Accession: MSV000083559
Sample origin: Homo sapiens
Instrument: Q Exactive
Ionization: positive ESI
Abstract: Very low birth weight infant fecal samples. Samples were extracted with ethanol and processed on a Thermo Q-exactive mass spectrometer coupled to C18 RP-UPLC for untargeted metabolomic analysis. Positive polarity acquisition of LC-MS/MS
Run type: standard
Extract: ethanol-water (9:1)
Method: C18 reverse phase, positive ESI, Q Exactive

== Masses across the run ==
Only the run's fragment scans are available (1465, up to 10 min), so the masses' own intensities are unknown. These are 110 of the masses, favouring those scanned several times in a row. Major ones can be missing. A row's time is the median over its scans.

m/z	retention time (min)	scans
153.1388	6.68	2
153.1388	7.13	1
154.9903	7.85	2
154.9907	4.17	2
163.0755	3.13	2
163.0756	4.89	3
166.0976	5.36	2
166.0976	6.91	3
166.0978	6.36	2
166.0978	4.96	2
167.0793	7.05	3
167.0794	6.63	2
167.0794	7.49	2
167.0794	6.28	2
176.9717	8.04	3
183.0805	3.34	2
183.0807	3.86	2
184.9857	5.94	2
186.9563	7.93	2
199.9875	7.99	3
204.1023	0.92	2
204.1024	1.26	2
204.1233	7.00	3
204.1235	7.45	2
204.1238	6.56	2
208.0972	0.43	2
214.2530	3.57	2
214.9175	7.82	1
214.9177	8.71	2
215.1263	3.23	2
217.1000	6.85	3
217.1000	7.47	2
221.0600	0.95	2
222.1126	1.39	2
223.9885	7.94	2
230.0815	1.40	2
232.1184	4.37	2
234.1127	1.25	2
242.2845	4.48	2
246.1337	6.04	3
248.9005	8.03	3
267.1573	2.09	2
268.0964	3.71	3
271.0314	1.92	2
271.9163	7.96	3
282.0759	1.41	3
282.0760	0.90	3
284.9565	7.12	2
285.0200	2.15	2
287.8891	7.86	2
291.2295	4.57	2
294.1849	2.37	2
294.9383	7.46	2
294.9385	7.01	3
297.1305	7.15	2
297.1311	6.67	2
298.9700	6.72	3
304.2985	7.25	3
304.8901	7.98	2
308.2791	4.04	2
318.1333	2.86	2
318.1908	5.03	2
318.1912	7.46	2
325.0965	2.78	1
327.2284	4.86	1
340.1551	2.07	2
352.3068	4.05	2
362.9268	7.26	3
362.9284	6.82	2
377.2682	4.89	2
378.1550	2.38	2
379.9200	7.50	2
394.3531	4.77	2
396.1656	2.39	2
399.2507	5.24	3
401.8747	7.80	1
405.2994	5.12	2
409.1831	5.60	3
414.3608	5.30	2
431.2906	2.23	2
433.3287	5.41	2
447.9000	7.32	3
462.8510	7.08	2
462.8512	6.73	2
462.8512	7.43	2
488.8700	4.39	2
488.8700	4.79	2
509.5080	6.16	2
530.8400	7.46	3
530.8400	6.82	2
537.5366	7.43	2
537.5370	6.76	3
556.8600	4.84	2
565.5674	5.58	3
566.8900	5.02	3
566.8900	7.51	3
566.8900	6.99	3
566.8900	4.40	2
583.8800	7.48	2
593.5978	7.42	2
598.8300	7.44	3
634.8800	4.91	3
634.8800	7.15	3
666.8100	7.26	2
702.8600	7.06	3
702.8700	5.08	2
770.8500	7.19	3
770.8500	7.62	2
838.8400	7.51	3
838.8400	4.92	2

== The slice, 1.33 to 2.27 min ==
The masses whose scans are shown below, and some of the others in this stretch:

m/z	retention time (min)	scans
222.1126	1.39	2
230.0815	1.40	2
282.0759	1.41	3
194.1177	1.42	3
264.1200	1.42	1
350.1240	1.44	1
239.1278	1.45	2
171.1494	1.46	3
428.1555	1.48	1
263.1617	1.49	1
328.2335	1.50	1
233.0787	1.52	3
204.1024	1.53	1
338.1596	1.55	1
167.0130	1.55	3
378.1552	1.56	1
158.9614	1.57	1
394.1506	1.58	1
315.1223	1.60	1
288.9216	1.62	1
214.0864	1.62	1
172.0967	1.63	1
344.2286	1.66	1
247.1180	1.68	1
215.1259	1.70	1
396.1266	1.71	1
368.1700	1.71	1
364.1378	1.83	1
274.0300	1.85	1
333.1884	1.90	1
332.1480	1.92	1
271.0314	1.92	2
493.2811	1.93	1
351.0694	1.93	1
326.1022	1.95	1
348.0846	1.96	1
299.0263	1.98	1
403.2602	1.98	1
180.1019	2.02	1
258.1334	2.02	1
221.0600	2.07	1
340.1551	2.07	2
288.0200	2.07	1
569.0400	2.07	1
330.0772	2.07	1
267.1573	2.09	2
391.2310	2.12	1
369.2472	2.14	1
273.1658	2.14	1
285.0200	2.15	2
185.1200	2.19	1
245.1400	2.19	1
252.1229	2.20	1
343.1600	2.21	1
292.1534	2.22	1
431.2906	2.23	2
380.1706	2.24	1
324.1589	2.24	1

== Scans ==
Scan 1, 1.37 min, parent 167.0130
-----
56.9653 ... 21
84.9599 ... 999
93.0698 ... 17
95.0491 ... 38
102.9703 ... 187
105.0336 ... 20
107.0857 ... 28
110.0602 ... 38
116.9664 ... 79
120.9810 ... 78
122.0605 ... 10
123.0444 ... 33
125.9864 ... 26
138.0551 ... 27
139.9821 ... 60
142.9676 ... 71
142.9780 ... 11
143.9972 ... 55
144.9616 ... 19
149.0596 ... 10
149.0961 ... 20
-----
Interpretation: Reads as inorganic or metal-containing ion.

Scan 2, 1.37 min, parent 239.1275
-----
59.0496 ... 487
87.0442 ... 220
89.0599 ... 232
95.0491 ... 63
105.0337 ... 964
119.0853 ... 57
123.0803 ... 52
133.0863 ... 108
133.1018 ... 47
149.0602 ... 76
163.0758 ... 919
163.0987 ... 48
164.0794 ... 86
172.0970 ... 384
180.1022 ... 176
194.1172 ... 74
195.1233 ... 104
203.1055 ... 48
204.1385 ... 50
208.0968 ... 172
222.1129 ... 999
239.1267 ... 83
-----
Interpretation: Ion formula probably C13H19O4+.
Peaks:
  m/z 59.0496 C3H7O+ (C10H12O3 lost)
  m/z 87.0442 C4H7O2+ (C9H12O2 lost)
  m/z 89.0599 C4H9O2+ (C9H10O2 lost)
  m/z 95.0491 C6H7O+ (C7H12O3 lost)
  m/z 105.0337 C7H5O+ (C6H14O3 lost)
  m/z 119.0853 C9H11+ (C4H8O4 lost)
  m/z 123.0803 C8H11O+ (C5H8O3 lost)
  m/z 133.0863 C6H13O3+ (C7H6O lost)
  m/z 133.1018 C10H13+ (C3H6O4 lost)
  m/z 149.0602 C9H9O2+ (C4H10O2 lost)
  m/z 163.0758 C10H11O2+ (C3H8O2 lost)
  m/z 203.1055 C13H15O2+ (2 H2O lost)
  m/z 239.1267 precursor

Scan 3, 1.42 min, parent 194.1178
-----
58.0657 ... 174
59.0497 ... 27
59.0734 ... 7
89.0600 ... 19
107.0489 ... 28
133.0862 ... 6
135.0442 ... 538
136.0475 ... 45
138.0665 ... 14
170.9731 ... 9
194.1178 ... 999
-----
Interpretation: Tentatively (4-carboxyphenyl)methyl-trimethylazanium, C[N+](C)(C)Cc1ccc(C(=O)O)cc1 or a related isomer (C11H16NO2, [M]+).
Peaks:
  m/z 58.0657 C3H8N+ (C8H8O2 lost)
  m/z 59.0497 C3H7O+ (C8H9NO lost)
  m/z 107.0489 C7H7O+ (C4H9NO lost)
  m/z 135.0442 C8H7O2+ (C3H9N lost)
  m/z 194.1178 precursor
Structure candidates for C11H16NO2 [M]+, most likely first:
  (4-carboxyphenyl)methyl-trimethylazanium, C[N+](C)(C)Cc1ccc(C(=O)O)cc1, p=40%
  (3-carboxyphenyl)methyl-trimethylazanium, C[N+](C)(C)Cc1cccc(C(=O)O)c1, p=6%
  something else, p=54%

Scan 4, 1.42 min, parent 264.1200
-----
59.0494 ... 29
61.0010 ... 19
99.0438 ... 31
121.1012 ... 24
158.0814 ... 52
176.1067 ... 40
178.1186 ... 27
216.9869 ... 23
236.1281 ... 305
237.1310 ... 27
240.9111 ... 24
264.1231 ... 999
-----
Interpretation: Small ions: 121.1012 C9H13+, 59.0494 C3H7O+.

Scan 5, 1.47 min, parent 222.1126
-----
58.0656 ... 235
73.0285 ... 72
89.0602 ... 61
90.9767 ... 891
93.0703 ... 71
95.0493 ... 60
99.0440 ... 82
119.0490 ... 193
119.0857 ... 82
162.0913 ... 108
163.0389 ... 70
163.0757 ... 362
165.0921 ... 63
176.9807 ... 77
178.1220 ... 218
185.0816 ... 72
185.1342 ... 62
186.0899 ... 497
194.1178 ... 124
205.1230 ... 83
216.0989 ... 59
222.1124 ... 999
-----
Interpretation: The ion is C12H16NO3+.

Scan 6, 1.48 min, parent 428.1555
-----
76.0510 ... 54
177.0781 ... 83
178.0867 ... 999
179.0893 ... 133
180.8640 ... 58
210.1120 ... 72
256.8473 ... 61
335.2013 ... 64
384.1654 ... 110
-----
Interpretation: Ion formula probably C19H26NO10+.
Peaks:
  m/z 178.0867 C10H12NO2+
  m/z 210.1120 C11H16NO3+
  m/z 384.1654 C18H26NO8+ (CO2 lost)

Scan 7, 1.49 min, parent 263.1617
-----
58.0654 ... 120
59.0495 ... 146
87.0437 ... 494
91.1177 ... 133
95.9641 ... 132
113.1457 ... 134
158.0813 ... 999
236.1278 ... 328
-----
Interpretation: Ion formula probably C14H24NaO3+. This ion alone may not settle the call. Some main peaks are unassigned, so the spectrum may be mixed.

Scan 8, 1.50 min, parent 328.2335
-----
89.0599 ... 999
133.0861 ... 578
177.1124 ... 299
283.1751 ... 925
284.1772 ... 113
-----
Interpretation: Tentatively CCOCCOCCOCCOCCOCCOCCO (C14H30O7, [M+NH4]+).
Peaks:
  m/z 89.0599 C4H9O2+
  m/z 133.0861 C6H13O3+
  m/z 177.1124 C8H17O4+
  m/z 283.1751 C12H27O7+ (C2H7N lost)
Structure candidates for C14H30O7 [M+NH4]+, most likely first:
  CCOCCOCCOCCOCCOCCOCCO, p=63%
  something else, p=37%

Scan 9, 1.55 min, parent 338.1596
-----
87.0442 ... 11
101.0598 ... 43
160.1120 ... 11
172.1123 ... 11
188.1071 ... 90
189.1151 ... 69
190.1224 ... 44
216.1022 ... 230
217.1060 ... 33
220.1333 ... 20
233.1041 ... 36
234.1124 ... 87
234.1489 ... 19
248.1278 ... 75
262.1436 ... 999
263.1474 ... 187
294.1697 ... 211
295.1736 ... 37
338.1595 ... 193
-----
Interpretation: Ion formula probably C17H24NO6+.
Peaks:
  m/z 101.0598 C5H9O2+
  m/z 188.1071 C12H14NO+ (C5H10O5 lost)
  m/z 190.1224 C12H16NO+ (C5H8O5 lost)
  m/z 216.1022 C13H14NO2+ (C4H10O4 lost)
  m/z 234.1124 C13H16NO3+ (C4H8O3 lost)
  m/z 248.1278 C14H18NO3+ (C3H6O3 lost)
  m/z 262.1436 C15H20NO3+ (C2H4O3 lost)
  m/z 294.1697 C16H24NO4+ (CO2 lost)
  m/z 338.1595 precursor

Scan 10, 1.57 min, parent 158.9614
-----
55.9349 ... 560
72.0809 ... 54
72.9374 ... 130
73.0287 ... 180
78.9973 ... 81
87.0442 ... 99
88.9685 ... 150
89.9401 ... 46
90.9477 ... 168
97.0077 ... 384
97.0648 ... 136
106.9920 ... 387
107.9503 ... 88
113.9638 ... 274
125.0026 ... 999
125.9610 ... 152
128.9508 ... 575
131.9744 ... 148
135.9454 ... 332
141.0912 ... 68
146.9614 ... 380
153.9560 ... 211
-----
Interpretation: Reads as salt cluster ion.

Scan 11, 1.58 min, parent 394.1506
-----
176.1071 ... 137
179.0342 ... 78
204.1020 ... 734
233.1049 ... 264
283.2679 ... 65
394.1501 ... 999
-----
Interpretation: Candidate ion formulas, none certain: C19H24NO8+ 0.38.

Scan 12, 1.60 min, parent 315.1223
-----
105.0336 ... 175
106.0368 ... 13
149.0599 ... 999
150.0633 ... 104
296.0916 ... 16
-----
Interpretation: [M+H]+ of C18H18O5, probably Diethylene glycol dibenzoate, O=C(OCCOCCOC(=O)c1ccccc1)c1ccccc1.
Peaks:
  m/z 105.0336 C7H5O+ benzoyl
  m/z 149.0599 C9H9O2+ (*CCOC(=O)c1ccccc1)
Structure candidates for C18H18O5 [M+H]+, most likely first:
  Diethylene glycol dibenzoate, O=C(OCCOCCOC(=O)c1ccccc1)c1ccccc1, p=84%
  something else, p=16%

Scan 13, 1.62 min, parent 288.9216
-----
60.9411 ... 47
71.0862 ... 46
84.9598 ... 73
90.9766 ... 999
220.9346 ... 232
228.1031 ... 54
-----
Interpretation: Reads as inorganic or metal-containing ion.

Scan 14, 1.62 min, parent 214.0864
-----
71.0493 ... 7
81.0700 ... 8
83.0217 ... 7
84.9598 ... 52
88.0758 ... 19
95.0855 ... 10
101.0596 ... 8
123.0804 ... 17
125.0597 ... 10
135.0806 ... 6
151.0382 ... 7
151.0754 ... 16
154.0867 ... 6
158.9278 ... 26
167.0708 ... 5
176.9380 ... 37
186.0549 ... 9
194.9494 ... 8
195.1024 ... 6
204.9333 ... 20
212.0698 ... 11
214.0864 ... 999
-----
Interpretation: Ion formula probably C13H12NO2+. This ion alone may not settle the call.

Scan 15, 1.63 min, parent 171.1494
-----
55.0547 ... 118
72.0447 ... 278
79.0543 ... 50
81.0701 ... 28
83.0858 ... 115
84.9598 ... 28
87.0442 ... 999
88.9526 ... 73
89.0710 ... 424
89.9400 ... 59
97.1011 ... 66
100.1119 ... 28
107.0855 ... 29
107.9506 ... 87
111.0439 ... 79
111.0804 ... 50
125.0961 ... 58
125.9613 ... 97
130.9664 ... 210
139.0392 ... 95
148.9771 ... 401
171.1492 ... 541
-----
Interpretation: Ion C9H19N2O+, likely [M+H]+ of C9H18N2O; structure open. Some main peaks are unassigned, so the spectrum may be mixed.

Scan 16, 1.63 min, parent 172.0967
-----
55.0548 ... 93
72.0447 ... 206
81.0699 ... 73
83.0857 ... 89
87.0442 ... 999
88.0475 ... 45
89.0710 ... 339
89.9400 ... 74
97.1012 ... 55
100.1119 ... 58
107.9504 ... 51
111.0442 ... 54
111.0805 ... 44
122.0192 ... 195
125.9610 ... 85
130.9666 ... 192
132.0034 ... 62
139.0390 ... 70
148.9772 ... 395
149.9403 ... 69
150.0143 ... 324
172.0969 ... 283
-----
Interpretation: Ion formula probably C8H14NO3+.

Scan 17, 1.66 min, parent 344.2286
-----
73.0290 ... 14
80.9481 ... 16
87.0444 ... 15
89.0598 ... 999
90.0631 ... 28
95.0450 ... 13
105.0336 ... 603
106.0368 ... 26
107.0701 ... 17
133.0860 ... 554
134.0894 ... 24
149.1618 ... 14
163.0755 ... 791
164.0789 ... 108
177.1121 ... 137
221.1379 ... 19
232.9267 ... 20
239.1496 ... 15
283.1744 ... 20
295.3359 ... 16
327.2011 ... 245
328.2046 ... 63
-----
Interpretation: [M+NH4]+ of C14H30O8, probably heptaethylene glycol, OCCOCCOCCOCCOCCOCCOCCO.
Peaks:
  m/z 89.0598 C4H9O2+ (*CCOCCO)
  m/z 105.0336 C7H5O+
  m/z 133.0860 C6H13O3+ (*CCOCCOCCO)
  m/z 163.0755 C10H11O2+
  m/z 177.1121 C8H17O4+ (*CCOCCOCCOCCO)
  m/z 327.2011 C14H31O8+ (NH3 lost)
Structure candidates for C14H30O8 [M+NH4]+, most likely first:
  heptaethylene glycol, OCCOCCOCCOCCOCCOCCOCCO, p=89%
  something else, p=11%

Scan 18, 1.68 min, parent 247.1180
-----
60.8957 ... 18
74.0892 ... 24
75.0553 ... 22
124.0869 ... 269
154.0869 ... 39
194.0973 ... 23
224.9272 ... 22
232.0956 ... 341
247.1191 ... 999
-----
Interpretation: Ion formula probably C12H15N4O2+.
Peaks:
  m/z 75.0553 C2H7N2O+ (C10H8N2O lost)
  m/z 124.0869 C6H10N3+ (C6H5NO2 lost)
  m/z 154.0869 C8H12NO2+ (C4H3N3 lost)
  m/z 232.0956 C11H12N4O2+•
  m/z 247.1191 precursor

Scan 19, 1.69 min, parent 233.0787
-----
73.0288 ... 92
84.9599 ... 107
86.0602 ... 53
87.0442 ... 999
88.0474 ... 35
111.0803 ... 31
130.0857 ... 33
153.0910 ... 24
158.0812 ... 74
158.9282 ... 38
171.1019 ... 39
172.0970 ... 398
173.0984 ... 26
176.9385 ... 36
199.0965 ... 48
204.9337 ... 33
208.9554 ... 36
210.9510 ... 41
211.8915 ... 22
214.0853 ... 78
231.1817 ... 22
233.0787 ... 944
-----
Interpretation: Ion formula probably C11H14NaO4+. A better scan would help confirm this.
Peaks:
  m/z 73.0288 C3H5O2+ (C8H9NaO2 lost)
  m/z 87.0442 C4H7O2+ (C7H7NaO2 lost)
  m/z 233.0787 precursor

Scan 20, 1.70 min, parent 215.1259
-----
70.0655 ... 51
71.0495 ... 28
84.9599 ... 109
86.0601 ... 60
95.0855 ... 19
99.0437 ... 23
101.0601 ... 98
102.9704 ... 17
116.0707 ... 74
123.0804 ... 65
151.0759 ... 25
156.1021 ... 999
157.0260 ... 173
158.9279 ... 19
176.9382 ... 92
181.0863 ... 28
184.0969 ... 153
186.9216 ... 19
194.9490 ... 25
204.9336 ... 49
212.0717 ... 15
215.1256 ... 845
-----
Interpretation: Small ions: 70.0655 C4H8N+.

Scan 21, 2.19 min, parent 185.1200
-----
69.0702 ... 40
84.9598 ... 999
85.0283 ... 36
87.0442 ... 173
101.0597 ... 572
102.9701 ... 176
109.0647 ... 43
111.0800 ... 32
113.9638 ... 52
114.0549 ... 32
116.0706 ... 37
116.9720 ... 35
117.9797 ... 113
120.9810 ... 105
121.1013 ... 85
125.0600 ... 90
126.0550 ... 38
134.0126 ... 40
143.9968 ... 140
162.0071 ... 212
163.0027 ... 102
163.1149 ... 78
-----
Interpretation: No confident match or formula.

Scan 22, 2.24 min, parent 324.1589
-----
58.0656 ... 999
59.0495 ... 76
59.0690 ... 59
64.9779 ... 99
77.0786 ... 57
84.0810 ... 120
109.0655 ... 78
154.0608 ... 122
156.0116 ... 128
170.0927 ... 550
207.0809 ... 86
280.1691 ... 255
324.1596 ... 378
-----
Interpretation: Ion C20H22NO3+, likely [M+H]+ of C20H21NO3; structure open. A better scan would help confirm this.
Peaks:
  m/z 58.0656 C3H8N+
  m/z 59.0495 C3H7O+
  m/z 84.0810 C5H10N+
  m/z 109.0655 C7H9O+
  m/z 207.0809 C15H11O+ (C5H11NO2 lost)
  m/z 280.1691 C19H22NO+ (CO2 lost)
  m/z 324.1596 precursor

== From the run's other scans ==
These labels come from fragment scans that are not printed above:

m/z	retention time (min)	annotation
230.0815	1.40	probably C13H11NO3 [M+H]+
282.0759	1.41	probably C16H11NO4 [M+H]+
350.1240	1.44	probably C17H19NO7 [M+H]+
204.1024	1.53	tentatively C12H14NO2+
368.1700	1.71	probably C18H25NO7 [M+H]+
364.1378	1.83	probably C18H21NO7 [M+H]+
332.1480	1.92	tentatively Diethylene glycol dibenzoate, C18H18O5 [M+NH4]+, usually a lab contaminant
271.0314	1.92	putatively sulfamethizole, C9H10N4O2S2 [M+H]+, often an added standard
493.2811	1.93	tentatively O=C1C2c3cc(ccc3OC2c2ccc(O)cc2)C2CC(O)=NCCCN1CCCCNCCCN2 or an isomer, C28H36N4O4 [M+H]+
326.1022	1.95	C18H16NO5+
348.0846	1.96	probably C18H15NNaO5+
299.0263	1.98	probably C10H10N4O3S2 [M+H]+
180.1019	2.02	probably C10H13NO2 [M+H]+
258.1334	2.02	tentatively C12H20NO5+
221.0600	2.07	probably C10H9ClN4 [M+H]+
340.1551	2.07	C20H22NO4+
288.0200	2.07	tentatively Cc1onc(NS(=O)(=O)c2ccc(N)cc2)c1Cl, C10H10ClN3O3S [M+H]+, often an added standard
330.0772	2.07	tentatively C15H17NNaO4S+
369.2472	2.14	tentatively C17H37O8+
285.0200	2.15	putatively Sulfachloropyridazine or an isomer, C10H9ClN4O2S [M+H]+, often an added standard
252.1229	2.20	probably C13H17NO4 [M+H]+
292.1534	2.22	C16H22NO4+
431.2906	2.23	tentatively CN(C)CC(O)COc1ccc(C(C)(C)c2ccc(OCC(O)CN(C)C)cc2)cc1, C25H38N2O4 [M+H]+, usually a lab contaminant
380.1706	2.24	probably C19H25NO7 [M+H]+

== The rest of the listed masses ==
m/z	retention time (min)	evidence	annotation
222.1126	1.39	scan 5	probably C12H16NO3+
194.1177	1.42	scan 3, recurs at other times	tentatively (4-carboxyphenyl)methyl-trimethylazanium or an isomer, C11H16NO2 [M]+, usually a lab contaminant (perhaps background, or a peak's tail)
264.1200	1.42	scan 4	unlabelled
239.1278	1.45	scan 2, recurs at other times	tentatively C13H19O4+ (perhaps background, or a peak's tail)
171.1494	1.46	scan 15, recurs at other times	probably C9H18N2O [M+H]+ (the spectrum may be mixed) (perhaps background, or a peak's tail)
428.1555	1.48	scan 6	tentatively C19H26NO10+
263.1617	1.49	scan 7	tentatively C14H24NaO3+ (the spectrum may be mixed)
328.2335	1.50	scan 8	tentatively CCOCCOCCOCCOCCOCCOCCO, C14H30O7 [M+NH4]+, usually a lab contaminant
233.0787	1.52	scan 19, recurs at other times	tentatively C11H14NaO4+ (perhaps background, or a peak's tail)
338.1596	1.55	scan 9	tentatively C17H24NO6+
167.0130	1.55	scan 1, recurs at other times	probably an inorganic or metal-containing ion (perhaps background, or a peak's tail)
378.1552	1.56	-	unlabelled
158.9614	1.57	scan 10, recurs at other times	probably a salt cluster ion (perhaps background, or a peak's tail)
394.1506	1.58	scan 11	unlabelled
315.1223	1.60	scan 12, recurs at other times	likely Diethylene glycol dibenzoate, C18H18O5 [M+H]+, usually a lab contaminant (perhaps background, or a peak's tail)
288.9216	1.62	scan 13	probably an inorganic or metal-containing ion
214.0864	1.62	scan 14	tentatively C13H12NO2+
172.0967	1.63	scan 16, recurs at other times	tentatively C8H14NO3+ (perhaps background, or a peak's tail)
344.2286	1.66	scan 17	likely heptaethylene glycol, C14H30O8 [M+NH4]+, usually a lab contaminant
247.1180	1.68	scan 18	tentatively C12H15N4O2+
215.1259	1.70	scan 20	unlabelled
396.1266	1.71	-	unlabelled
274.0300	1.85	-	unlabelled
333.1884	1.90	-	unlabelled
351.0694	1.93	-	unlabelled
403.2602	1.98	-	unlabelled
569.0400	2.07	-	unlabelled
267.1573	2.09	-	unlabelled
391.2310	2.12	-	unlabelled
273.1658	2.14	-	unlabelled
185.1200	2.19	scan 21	unlabelled
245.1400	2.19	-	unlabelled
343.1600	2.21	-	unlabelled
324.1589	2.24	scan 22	probably C20H21NO3 [M+H]+